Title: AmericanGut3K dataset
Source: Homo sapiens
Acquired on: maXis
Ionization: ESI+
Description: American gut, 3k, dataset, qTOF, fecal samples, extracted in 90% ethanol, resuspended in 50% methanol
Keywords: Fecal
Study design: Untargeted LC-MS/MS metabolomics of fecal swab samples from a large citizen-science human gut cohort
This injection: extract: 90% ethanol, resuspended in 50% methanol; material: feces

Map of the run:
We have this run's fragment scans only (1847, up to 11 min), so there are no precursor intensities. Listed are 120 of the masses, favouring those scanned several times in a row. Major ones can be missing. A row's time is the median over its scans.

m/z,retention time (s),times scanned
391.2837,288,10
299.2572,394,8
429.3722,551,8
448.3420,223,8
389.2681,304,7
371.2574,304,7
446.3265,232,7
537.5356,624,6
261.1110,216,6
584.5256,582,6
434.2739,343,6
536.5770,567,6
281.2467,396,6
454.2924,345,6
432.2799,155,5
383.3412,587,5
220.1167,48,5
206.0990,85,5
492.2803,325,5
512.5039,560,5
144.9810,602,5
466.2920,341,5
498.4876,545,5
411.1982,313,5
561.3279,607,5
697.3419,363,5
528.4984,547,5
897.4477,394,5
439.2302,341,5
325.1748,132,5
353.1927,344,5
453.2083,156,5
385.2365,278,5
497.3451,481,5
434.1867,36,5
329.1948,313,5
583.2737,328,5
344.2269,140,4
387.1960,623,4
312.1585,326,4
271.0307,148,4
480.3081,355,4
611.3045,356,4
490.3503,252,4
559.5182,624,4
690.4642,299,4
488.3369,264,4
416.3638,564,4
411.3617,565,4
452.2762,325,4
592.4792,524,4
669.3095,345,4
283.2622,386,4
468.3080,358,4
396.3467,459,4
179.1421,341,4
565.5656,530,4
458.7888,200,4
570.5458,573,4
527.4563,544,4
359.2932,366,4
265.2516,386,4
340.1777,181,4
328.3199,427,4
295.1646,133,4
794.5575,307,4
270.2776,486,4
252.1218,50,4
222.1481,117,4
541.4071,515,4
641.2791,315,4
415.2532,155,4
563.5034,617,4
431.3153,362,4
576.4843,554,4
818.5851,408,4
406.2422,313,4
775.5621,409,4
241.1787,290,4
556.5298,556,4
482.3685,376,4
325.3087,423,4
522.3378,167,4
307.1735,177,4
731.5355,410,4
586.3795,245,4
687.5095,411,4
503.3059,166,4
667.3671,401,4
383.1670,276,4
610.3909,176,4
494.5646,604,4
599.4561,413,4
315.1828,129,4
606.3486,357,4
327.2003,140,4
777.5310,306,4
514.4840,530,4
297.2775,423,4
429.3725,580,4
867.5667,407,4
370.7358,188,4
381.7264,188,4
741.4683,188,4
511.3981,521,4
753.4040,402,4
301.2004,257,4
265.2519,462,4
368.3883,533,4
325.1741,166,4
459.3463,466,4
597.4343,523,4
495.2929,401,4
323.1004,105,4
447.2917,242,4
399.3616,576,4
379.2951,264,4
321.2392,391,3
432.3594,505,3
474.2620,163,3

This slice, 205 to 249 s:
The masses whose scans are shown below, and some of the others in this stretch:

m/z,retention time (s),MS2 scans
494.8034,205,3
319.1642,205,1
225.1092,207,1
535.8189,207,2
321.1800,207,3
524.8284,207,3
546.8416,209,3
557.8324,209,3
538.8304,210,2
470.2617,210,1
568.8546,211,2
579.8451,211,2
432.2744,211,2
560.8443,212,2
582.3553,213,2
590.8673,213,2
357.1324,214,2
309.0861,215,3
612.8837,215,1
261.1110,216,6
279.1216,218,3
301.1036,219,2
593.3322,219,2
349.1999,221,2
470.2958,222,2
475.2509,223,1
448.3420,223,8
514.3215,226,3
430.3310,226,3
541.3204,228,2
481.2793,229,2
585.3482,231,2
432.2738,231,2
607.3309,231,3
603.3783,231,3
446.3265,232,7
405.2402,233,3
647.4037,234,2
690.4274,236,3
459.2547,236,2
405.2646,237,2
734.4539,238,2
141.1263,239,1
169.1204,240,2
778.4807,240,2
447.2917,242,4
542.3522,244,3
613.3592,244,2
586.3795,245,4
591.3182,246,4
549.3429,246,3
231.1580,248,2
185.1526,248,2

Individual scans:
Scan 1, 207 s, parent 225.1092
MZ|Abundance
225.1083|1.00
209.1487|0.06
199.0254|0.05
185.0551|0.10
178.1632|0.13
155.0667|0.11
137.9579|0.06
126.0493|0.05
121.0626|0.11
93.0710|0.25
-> Best ion formula, uncertain: C10H18NaO4+. Another ion of the same compound would help confirm this.

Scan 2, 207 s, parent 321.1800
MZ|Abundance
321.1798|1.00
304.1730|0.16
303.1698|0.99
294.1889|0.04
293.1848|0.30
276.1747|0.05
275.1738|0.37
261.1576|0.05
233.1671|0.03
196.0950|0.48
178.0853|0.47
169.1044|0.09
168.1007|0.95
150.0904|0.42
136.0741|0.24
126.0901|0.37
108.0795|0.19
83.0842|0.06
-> Ion formula C17H25N2O4+; adduct and structure open. (p = 1.00)

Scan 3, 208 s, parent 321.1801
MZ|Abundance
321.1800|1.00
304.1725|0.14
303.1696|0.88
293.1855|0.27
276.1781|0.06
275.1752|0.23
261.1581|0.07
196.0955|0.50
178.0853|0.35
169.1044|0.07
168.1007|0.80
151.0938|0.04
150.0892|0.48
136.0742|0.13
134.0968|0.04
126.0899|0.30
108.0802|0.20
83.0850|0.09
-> Peaks explained: 303.1696 C17H23N2O3+, 196.0955 C10H14NO3+, 168.1007 C9H14NO2+, 150.0892 C9H12NO+. Ion formula C17H25N2O4+; adduct and structure open. (p = 1.00)

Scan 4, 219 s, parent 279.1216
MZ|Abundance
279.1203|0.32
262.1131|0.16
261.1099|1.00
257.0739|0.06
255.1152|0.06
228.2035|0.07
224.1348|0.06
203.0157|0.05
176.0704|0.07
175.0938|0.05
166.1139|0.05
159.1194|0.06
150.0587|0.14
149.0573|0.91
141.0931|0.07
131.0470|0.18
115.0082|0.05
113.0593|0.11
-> Assigned ions: 261.1099 C15H17O4+, 175.0938 C8H15O4+, 149.0573 C9H9O2+, 131.0470 C9H7O+, 113.0593 C6H9O2+. Ion formula C15H19O5+; adduct and structure open. (p = 0.98)

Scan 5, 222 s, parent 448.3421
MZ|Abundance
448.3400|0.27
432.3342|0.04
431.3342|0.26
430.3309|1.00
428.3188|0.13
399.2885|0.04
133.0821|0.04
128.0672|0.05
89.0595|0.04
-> Ion formula C27H46NO4+; adduct and structure open. (p = 1.00) Likely class: Steroids and steroid derivatives.

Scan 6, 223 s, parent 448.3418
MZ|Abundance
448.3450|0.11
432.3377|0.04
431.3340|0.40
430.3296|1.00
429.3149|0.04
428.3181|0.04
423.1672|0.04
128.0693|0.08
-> Assigned ions: 430.3296 C27H44NO3+, 128.0693 C6H10NO2+. Ion formula C27H46NO4+; adduct and structure open. (p = 1.00) Likely class: Steroids and steroid derivatives.

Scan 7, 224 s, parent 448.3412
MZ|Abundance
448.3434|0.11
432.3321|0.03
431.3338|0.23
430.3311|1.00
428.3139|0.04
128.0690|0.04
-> Fragment formulas: 430.3311 C27H44NO3+, 128.0690 C6H10NO2+. Ion formula C27H46NO4+; adduct and structure open. (p = 1.00) Likely class: Steroids and steroid derivatives.

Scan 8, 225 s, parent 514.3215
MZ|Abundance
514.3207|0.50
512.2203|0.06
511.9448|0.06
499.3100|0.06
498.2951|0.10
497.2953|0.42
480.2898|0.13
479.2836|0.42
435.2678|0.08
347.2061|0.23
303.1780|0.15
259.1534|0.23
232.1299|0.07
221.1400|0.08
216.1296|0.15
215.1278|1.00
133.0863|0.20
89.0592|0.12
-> Assigned product ions: 497.2953 C23H45O11+, 479.2836 C23H43O10+, 215.1278 C11H19O4+. C23H48NO11+; most likely C23H44O11 as [M+NH4]+. No structure assigned. (p = 0.91).
Candidates for C23H44O11 [M+NH4]+, with the chance of each:
- O=C(O)CCCCCCCC(=O)OCCOCCOCCOCCOCCOCCOCCO (in silico) 0.20
- none of these 0.80

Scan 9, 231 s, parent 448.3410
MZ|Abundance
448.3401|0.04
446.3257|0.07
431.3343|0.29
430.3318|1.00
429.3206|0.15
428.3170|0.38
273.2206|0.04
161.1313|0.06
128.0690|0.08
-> Fragments: 430.3318 C27H44NO3+, 273.2206 C19H29O+, 161.1313 C12H17+, 128.0690 C6H10NO2+. Ion formula C27H46NO4+; adduct and structure open. (p = 1.00) Likely class: Steroids and steroid derivatives.

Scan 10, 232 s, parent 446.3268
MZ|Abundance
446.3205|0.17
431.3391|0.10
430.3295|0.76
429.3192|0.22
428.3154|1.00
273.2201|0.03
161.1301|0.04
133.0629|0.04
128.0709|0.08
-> Peaks explained: 428.3154 C27H42NO3+, 128.0709 C6H10NO2+. Ion formula C27H44NO4+; adduct and structure open. (p = 0.99) Likely class: Steroids and steroid derivatives.

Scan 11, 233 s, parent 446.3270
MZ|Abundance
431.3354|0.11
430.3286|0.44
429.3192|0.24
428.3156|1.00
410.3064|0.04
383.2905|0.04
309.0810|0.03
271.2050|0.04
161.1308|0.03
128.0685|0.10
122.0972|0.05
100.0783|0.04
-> Assigned product ions: 428.3156 C27H42NO3+, 383.2905 C26H39O2+, 128.0685 C6H10NO2+. Ion formula C27H44NO4+; adduct and structure open. (p = 0.99) Likely class: Steroids and steroid derivatives.

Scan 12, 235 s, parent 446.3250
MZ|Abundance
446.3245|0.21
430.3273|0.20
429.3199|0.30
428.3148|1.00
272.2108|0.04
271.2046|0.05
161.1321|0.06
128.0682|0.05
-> Fragment formulas: 428.3148 C27H42NO3+, 161.1321 C12H17+. Ion formula C27H44NO4+; adduct and structure open. (p = 1.00)

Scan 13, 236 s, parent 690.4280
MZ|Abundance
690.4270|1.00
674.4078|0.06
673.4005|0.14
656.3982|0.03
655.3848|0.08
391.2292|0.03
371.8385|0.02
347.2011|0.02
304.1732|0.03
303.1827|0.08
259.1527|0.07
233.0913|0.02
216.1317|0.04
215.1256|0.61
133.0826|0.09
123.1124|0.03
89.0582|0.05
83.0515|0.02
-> Assigned product ions: 673.4005 C31H61O15+, 655.3848 C31H59O14+, 259.1527 C13H23O5+, 215.1256 C11H19O4+. C31H64NO15+; most likely C31H60O15 as [M+NH4]+. No structure assigned. (p = 0.90).
Candidates for C31H60O15 [M+NH4]+, with the chance of each:
- O=C(O)CCCCCCCC(=O)OCCOCCOCCOCCOCCOCCOCCOCCOCCOCCOCCO (in silico) 0.19
- none of these 0.81

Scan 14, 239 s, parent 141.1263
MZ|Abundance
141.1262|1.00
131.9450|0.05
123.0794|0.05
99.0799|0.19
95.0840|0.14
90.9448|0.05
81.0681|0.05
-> Peaks explained: 99.0799 C6H11O+, 95.0840 C7H11+, 81.0681 C6H9+. Ion formula C9H17O+; adduct and structure open. (p = 0.91).
Candidates for C9H16O [M+H]+, with the chance of each:
- 6-methyl-5-(propan-2-yl)-3,4-dihydro-2H-pyran, CC1=C(C(C)C)CCCO1 0.08
- 4-methyl-2-prop-1-enyloxane, CC=CC1CC(C)CCO1 0.04
- none of these 0.88

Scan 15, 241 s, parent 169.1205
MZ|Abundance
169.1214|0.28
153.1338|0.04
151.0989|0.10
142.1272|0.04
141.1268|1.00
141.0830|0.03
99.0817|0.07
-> Ion formula C10H17O2+; adduct and structure open. A better scan would help confirm this. (p = 0.95).
Candidates for C10H18O3 [M+H-H2O]+, with the chance of each:
- 5-Oxodecanoic acid, CCCCCC(=O)CCCC(=O)O 0.10
- none of these 0.90

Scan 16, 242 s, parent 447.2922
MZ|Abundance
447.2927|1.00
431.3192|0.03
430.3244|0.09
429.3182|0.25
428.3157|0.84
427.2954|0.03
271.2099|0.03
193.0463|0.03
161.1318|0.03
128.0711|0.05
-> Best ion formula, uncertain: C21H44NaO8+. Another ion of the same compound would help confirm this.

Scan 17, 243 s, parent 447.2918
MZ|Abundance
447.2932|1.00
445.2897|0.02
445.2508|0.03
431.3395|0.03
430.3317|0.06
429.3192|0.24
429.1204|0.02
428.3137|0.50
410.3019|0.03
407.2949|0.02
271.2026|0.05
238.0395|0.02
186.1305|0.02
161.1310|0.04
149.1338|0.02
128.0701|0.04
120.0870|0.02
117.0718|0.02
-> Best ion formula, uncertain: C21H44NaO8+. Another ion of the same compound would help confirm this.

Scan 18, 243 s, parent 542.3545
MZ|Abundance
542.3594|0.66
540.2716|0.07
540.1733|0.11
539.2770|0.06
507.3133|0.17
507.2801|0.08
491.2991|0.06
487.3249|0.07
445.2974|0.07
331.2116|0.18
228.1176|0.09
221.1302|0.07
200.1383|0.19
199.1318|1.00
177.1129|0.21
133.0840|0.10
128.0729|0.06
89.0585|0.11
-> Neutral losses: H2O + NH3 to 507.3133. By mass alone: 89.0585 C4H9O2+.

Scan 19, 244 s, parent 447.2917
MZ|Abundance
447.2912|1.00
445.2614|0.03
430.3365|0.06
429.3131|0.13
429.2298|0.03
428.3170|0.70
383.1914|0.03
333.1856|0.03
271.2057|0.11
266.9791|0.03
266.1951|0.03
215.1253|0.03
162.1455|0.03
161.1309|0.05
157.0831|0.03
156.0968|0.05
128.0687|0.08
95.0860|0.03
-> Best ion formula, uncertain: C21H44NaO8+. Another ion of the same compound would help confirm this.

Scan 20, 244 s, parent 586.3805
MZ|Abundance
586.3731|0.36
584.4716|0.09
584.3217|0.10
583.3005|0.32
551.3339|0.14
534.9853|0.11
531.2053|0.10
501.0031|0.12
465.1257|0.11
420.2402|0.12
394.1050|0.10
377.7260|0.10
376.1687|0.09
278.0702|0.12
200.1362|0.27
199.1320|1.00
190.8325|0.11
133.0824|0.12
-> Best ion formula, uncertain: C27H56NO12+. A better scan would help confirm this.

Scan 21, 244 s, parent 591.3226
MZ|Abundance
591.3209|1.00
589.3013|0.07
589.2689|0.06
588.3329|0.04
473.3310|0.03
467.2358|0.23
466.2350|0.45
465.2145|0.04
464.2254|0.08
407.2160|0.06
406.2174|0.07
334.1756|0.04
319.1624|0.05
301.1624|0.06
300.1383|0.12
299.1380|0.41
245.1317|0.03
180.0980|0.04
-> Best ion formula, uncertain: C29H52O10P+. A better scan would help confirm this.

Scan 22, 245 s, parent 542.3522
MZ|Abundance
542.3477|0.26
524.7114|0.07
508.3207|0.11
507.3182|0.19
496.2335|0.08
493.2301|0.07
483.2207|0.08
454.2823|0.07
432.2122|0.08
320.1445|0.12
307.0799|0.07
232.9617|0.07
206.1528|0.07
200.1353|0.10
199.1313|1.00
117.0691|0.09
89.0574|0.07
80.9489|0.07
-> Best ion formula, uncertain: C25H52NO11+. A better scan would help confirm this. (p = 0.81)

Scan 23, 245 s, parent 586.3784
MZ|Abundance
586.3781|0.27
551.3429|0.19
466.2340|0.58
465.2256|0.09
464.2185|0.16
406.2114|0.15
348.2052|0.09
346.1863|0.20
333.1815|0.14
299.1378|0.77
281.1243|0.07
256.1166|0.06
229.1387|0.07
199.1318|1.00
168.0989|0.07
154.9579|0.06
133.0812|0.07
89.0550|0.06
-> Best ion formula, uncertain: C27H56NO12+. A better scan would help confirm this.

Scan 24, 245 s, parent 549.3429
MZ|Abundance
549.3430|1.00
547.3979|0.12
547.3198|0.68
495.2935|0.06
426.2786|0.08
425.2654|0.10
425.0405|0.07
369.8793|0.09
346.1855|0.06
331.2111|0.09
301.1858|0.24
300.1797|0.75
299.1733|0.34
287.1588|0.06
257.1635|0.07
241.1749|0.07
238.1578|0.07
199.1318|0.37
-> C32H45N4O4+; most likely C32H44N4O4 as [M+H]+. No structure assigned. (p = 0.87) Likely class: Tetrapyrroles and derivatives. A better scan would help confirm this.

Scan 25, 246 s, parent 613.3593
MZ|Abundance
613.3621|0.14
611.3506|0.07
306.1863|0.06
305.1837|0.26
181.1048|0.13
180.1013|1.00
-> Assigned ions: 305.1837 C17H25N2O3+, 180.1013 C10H14NO2+. Best ion formula, uncertain: C33H49N4O7+. (p = 0.70)

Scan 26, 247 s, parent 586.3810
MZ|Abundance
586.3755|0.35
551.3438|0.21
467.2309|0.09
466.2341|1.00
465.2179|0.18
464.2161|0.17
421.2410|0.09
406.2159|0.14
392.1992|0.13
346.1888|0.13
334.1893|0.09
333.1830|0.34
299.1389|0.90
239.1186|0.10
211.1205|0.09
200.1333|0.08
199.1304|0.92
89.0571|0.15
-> Neutral losses: H2O + NH3 to 551.3438. Best ion formula, uncertain: C27H56NO12+. A better scan would help confirm this.

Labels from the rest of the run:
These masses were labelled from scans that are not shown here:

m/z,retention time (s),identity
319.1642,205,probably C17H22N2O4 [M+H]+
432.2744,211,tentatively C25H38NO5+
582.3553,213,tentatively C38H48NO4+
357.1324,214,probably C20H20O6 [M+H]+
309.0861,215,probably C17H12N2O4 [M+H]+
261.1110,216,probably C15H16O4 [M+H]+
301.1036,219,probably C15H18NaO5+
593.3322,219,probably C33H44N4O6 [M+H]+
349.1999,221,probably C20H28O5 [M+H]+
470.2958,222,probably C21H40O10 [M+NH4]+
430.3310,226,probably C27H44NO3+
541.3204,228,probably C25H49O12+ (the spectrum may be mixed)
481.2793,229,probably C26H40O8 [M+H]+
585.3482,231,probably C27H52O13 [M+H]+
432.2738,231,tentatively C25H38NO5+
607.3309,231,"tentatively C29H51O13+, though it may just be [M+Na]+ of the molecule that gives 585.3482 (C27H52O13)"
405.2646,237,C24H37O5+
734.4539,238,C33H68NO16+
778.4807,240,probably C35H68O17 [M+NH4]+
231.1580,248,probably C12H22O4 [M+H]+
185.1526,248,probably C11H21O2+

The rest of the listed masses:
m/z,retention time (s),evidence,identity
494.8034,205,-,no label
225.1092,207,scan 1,tentatively C10H18NaO4+
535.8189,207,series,"probably an ethoxylated polymer, one of a series with steps of C2H4O"
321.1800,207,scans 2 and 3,C17H25N2O4+
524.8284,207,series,"probably an ethoxylated polymer, one of a series with steps of C2H4O"
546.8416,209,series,"probably an ethoxylated polymer, one of a series with steps of C2H4O"
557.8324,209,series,"probably an ethoxylated polymer, one of a series with steps of C2H4O"
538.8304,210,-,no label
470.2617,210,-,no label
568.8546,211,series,"probably an ethoxylated polymer, one of a series with steps of C2H4O"
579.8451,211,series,"probably an ethoxylated polymer, one of a series with steps of C2H4O"
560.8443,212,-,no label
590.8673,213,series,"probably an ethoxylated polymer, one of a series with steps of C2H4O"
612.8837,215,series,"probably an ethoxylated polymer, one of a series with steps of C2H4O"
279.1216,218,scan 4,C15H19O5+
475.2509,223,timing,probably [M+Na]+ of the molecule that gives 470.2958 (C21H40O10)
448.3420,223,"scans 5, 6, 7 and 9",C27H46NO4+
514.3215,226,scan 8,probably C23H44O11 [M+NH4]+
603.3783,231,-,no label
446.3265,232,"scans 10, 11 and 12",C27H44NO4+
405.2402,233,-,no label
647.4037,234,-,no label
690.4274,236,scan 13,probably C31H60O15 [M+NH4]+
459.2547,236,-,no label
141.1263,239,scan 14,C9H17O+
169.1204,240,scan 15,probably C10H17O2+
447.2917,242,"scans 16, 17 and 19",tentatively C21H44NaO8+
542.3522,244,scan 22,tentatively C25H52NO11+
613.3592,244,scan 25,tentatively C33H49N4O7+
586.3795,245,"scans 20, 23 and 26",tentatively C27H56NO12+
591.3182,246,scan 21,tentatively C29H52O10P+
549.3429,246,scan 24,probably C32H44N4O4 [M+H]+

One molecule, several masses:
- At 222 s, 2 masses probably come from one molecule, C21H40O10: 470.2958 [M+NH4]+ and 475.2509 [M+Na]+.